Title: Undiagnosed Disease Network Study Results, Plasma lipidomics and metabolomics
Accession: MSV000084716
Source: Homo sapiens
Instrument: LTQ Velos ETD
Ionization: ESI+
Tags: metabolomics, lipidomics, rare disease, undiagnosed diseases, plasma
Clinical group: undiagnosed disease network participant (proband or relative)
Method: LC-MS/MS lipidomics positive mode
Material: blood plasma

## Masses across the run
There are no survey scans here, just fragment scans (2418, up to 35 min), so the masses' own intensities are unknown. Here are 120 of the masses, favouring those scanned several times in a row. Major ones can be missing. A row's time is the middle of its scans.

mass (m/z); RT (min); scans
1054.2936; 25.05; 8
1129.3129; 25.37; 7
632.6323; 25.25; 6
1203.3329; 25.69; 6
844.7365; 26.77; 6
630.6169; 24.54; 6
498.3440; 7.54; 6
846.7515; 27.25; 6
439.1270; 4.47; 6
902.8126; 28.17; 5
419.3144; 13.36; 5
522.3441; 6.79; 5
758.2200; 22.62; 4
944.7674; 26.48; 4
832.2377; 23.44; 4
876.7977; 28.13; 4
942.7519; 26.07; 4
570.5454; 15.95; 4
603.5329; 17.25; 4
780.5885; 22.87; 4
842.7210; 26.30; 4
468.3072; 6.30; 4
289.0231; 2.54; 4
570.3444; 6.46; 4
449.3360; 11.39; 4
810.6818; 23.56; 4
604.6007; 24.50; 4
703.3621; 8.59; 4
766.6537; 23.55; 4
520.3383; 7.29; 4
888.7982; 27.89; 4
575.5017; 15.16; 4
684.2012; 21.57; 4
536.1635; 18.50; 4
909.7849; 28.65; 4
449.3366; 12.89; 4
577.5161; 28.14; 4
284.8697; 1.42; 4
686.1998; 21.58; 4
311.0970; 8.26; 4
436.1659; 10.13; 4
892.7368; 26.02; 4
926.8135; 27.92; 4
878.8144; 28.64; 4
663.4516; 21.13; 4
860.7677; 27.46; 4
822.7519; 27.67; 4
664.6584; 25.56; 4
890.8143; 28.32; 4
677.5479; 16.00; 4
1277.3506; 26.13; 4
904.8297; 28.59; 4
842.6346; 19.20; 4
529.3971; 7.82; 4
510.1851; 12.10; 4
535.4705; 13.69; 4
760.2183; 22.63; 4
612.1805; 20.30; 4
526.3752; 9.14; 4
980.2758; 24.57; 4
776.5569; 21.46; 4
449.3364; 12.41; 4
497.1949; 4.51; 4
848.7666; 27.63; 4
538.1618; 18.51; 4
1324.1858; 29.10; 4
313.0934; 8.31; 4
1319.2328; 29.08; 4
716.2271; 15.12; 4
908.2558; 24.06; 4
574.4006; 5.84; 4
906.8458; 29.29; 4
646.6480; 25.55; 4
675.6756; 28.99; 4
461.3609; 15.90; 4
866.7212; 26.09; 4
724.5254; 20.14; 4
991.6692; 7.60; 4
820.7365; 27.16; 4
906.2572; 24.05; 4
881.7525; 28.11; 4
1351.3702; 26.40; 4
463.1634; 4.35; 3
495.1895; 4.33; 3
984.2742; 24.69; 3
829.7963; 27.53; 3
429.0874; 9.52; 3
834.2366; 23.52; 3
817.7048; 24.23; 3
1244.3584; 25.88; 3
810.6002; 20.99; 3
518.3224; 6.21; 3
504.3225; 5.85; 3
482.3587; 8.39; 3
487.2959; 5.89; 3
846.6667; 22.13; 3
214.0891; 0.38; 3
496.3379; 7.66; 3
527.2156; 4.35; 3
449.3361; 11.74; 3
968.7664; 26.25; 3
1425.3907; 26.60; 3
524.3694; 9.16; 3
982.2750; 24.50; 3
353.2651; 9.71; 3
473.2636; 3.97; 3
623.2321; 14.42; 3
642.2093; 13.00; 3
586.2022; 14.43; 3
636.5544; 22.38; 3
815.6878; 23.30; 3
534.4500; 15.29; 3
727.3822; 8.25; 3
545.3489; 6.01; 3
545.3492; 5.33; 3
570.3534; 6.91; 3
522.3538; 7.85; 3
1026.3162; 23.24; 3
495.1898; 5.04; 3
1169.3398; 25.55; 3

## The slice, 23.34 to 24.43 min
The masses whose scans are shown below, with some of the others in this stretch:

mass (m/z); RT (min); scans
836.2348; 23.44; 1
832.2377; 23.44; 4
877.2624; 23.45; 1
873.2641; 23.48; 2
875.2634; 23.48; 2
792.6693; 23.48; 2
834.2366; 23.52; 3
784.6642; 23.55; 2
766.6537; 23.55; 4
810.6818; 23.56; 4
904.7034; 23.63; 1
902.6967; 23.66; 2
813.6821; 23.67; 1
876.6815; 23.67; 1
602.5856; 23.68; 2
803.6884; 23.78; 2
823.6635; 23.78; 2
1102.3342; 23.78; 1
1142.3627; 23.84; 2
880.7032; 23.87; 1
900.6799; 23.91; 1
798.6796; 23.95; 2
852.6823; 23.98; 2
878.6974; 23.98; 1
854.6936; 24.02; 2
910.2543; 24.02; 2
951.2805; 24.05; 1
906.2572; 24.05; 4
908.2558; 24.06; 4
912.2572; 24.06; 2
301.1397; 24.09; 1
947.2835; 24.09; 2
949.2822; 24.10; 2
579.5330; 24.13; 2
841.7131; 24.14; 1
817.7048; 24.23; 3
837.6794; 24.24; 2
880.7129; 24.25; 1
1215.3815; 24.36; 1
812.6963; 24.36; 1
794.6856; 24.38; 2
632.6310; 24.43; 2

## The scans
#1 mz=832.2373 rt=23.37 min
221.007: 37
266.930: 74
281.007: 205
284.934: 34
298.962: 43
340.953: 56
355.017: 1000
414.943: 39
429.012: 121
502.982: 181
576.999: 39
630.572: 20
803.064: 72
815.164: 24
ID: Reads as siloxane background ion. A better scan would help confirm this.

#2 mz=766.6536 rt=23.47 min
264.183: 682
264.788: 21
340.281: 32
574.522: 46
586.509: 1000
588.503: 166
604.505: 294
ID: Composition C46H88NO7+; not identified further. A better scan would help confirm this.

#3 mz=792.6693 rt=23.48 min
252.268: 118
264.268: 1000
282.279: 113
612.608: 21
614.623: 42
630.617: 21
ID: Likely the lipid HexCer 42:2;O2 (C48H91NO8, [M+H-H2O]+).
Peak assignments:
- m/z 614.623 C42H80NO+
- m/z 282.279 C18H36NO+
- m/z 264.268 C18H34N+
- m/z 252.268 C17H34N+

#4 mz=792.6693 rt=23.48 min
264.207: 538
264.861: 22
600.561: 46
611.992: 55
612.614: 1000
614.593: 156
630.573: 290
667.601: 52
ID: Best ion formula, uncertain: C48H90NO7+.

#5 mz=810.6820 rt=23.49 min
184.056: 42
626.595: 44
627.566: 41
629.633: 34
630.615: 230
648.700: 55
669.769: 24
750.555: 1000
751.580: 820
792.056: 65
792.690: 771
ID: Best ion formula, uncertain: C48H92NO8+. A better scan would help confirm this. Much of the strong signal is not assigned to this ion.

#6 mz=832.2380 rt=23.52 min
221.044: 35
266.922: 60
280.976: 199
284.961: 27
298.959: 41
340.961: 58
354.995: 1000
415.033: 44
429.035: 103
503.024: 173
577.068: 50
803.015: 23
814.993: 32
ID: Reads as siloxane background ion. A better scan would help confirm this.

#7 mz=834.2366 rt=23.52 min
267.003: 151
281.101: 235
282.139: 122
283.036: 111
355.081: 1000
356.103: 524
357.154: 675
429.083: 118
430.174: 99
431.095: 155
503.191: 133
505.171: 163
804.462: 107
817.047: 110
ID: Reads as siloxane background ion. A better scan would help confirm this.

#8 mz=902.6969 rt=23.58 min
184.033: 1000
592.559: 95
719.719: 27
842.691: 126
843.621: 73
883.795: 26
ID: Best ion formula, uncertain: C54H97NO7P+. A better scan would help confirm this.

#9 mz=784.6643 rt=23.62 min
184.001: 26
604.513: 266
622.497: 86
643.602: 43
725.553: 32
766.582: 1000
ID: Composition C46H90NO8+; not identified further. A better scan would help confirm this. Much of the strong signal is not assigned to this ion.

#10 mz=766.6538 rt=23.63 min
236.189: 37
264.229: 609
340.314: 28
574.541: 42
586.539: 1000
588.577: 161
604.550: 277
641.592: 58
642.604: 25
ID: C46H88NO7+; most likely C46H89NO8 as [M+H-H2O]+. No structure assigned. A better scan would help confirm this.
Peak assignments:
- m/z 604.550 C35H74NO6+
- m/z 586.539 C35H72NO5+
- m/z 574.541 C34H72NO5+

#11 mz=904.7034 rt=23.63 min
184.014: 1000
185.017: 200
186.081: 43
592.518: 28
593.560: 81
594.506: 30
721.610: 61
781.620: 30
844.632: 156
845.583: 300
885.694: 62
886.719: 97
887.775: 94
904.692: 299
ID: A weak lead: PC O-46:7, C54H96NO7P, [M+H]+. The selected precursor is its M+2 isotope peak.

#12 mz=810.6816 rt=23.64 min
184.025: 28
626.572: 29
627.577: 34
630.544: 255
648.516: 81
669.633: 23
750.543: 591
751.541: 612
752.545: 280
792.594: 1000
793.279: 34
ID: Best ion formula, uncertain: C48H92NO8+. A better scan would help confirm this. Much of the strong signal is not assigned to this ion.

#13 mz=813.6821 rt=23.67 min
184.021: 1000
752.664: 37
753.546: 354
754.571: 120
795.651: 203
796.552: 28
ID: Best ion formula, uncertain: C47H94N2O6P+. A better scan would help confirm this. Much of the strong signal is not assigned to this ion.

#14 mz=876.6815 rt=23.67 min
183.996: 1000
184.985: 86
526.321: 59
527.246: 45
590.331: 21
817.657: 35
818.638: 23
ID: Best ion formula, uncertain: C52H95NO7P+. A better scan would help confirm this.

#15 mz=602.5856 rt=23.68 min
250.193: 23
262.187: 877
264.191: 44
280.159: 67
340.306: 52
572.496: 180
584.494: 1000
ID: Composition C40H76NO2+; not identified further. A better scan would help confirm this. Much of the strong signal is not assigned to this ion.

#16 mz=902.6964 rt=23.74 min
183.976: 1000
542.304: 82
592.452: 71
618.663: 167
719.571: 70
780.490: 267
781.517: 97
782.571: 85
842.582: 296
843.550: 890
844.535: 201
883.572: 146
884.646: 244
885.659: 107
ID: Best ion formula, uncertain: C54H97NO7P+. A better scan would help confirm this.

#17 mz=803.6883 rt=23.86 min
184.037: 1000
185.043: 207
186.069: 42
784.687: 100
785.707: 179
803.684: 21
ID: Best ion formula, uncertain: C46H94N2O6P+. The selected precursor is its M+2 isotope peak.

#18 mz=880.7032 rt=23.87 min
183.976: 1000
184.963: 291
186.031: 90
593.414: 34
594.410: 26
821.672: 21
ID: Best ion formula, uncertain: C52H97NO7P+. The selected precursor is its M+2 isotope peak.

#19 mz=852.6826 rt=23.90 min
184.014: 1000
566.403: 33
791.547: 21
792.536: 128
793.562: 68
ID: Best ion formula, uncertain: C50H95NO7P+. A better scan would help confirm this.

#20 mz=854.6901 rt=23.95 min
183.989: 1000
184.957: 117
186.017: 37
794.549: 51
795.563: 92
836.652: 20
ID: Best ion formula, uncertain: C50H95NO7P+. The selected precursor is its M+2 isotope peak.

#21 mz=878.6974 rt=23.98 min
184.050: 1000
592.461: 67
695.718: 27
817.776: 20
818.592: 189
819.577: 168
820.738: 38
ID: Best ion formula, uncertain: C52H97NO7P+. A better scan would help confirm this.

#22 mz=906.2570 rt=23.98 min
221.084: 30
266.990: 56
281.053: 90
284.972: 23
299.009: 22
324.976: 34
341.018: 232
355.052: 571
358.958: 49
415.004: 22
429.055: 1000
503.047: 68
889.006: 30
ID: Reads as siloxane background ion. A better scan would help confirm this.

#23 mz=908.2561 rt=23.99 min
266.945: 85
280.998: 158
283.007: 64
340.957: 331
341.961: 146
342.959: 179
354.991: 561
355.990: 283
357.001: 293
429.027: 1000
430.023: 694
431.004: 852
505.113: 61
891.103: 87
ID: Reads as siloxane background ion. A better scan would help confirm this.

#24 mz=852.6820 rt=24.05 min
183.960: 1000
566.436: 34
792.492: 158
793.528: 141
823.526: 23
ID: Best ion formula, uncertain: C50H95NO7P+. A better scan would help confirm this. Much of the strong signal is not assigned to this ion.

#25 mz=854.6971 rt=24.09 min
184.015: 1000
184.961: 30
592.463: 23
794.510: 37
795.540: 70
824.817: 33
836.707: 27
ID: Likely the lipid PC O-42:3 (C50H96NO7P, [M+H]+). A better scan would help confirm this.
Peak assignments:
- m/z 184.015 C7H7NO3P+

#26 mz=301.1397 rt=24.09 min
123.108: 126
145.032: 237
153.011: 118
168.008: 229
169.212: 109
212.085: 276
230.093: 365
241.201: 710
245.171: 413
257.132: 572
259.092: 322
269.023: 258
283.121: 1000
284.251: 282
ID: Composition C16H22NaO4+; not identified further. Another ion of the same compound would help confirm this.

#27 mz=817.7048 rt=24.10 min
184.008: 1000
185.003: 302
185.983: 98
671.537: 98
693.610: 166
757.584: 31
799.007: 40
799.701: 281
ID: Best ion formula, uncertain: C47H96N2O6P+. The selected precursor is its M+2 isotope peak.

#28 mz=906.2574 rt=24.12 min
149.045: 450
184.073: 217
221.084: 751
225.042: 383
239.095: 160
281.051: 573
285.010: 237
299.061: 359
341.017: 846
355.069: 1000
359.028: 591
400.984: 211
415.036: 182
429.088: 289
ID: Low-mass fragments fit 149.045 C5H9O5+.

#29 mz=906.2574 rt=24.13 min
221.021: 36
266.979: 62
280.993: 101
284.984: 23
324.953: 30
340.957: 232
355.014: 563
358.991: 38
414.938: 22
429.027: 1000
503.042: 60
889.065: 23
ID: Reads as siloxane background ion. A better scan would help confirm this.

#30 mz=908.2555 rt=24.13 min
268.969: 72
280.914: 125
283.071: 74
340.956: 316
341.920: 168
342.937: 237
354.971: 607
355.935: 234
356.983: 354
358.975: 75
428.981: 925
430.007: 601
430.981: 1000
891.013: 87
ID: Reads as siloxane background ion. A better scan would help confirm this.

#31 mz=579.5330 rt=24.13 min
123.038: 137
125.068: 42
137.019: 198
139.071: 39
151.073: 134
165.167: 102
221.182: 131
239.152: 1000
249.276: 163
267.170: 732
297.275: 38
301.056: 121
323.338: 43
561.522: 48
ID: Composition C37H71O4+; not identified further. A better scan would help confirm this.

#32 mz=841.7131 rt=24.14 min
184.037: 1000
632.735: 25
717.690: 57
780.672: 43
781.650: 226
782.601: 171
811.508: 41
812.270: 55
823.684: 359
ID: Likely the lipid SM 44:2;O2 (C49H97N2O6P, [M+H]+). A better scan would help confirm this.
Peak assignments:
- m/z 184.037 C4H11NO5P+

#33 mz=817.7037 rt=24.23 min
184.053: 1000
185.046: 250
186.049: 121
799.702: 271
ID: Best ion formula, uncertain: C47H96N2O6P+. The selected precursor is its M+2 isotope peak.

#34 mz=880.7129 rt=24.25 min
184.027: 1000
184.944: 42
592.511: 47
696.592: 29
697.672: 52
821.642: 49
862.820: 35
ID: Best ion formula, uncertain: C52H99NO7P+. Likely class: Glycerophospholipids. A better scan would help confirm this.
Peak assignments:
- m/z 821.642 C49H90O7P+
- m/z 184.027 C8H9O3P+•

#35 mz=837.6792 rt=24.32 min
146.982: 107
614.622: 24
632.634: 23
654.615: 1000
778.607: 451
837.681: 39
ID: Likely the lipid SM 42:1;O2 (C47H95N2O6P, [M+Na]+).
Peak assignments:
- m/z 837.681 precursor
- m/z 778.607 C44H86NNaO6P+
- m/z 146.982 C2H5NaO4P+

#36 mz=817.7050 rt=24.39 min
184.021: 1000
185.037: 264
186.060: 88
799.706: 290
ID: Best ion formula, uncertain: C47H96N2O6P+. The selected precursor is its M+2 isotope peak.

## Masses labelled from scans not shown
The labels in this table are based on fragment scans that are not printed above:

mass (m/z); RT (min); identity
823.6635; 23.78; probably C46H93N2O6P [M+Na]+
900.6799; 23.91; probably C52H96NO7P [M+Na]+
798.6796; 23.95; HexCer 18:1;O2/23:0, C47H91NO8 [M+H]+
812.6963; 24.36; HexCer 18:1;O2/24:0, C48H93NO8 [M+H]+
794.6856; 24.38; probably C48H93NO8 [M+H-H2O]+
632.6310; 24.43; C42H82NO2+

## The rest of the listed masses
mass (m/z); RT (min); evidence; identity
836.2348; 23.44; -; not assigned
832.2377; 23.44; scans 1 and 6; probably a siloxane background ion
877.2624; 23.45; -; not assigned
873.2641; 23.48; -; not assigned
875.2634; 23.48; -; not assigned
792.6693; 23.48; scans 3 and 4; likely HexCer 42:2;O2, C48H91NO8 [M+H-H2O]+
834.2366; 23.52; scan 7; probably a siloxane background ion
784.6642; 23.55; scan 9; probably C46H90NO8+ (the spectrum may be mixed)
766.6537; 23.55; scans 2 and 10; probably C46H89NO8 [M+H-H2O]+
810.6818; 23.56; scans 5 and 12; tentatively C48H92NO8+ (the spectrum may be mixed)
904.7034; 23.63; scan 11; perhaps an isotope peak of C54H97NO7P+
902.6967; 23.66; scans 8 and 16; tentatively C54H97NO7P+
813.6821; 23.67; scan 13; tentatively C47H94N2O6P+ (the spectrum may be mixed)
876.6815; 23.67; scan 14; tentatively C52H95NO7P+
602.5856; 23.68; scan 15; probably C40H76NO2+ (the spectrum may be mixed)
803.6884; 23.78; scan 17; perhaps an isotope peak of C46H94N2O6P+
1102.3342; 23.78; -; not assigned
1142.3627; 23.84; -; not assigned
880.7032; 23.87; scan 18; perhaps an isotope peak of C52H97NO7P+
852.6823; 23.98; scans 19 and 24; tentatively C50H95NO7P+
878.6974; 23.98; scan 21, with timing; probably [M+H]+ of the molecule that gives 900.6799 (C52H96NO7P)
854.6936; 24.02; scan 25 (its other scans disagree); likely PC O-42:3, C50H96NO7P [M+H]+
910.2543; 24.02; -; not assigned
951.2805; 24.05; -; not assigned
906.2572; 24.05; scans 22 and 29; probably a siloxane background ion
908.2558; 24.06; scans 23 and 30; probably a siloxane background ion
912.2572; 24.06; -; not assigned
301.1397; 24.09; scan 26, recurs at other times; probably C16H22NaO4+ (perhaps background, or a peak's tail)
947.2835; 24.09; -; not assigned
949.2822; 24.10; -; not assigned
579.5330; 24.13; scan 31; probably C37H71O4+
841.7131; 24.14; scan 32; likely SM 44:2;O2, C49H97N2O6P [M+H]+
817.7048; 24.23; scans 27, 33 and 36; perhaps an isotope peak of C47H96N2O6P+
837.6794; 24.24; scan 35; likely SM 42:1;O2, C47H95N2O6P [M+Na]+
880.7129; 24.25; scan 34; tentatively C52H99NO7P+
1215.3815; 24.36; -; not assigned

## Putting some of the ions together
- At 23.91 min, 2 masses probably come from one molecule, C52H96NO7P: 900.6799 [M+Na]+ and 878.6974 [M+H]+.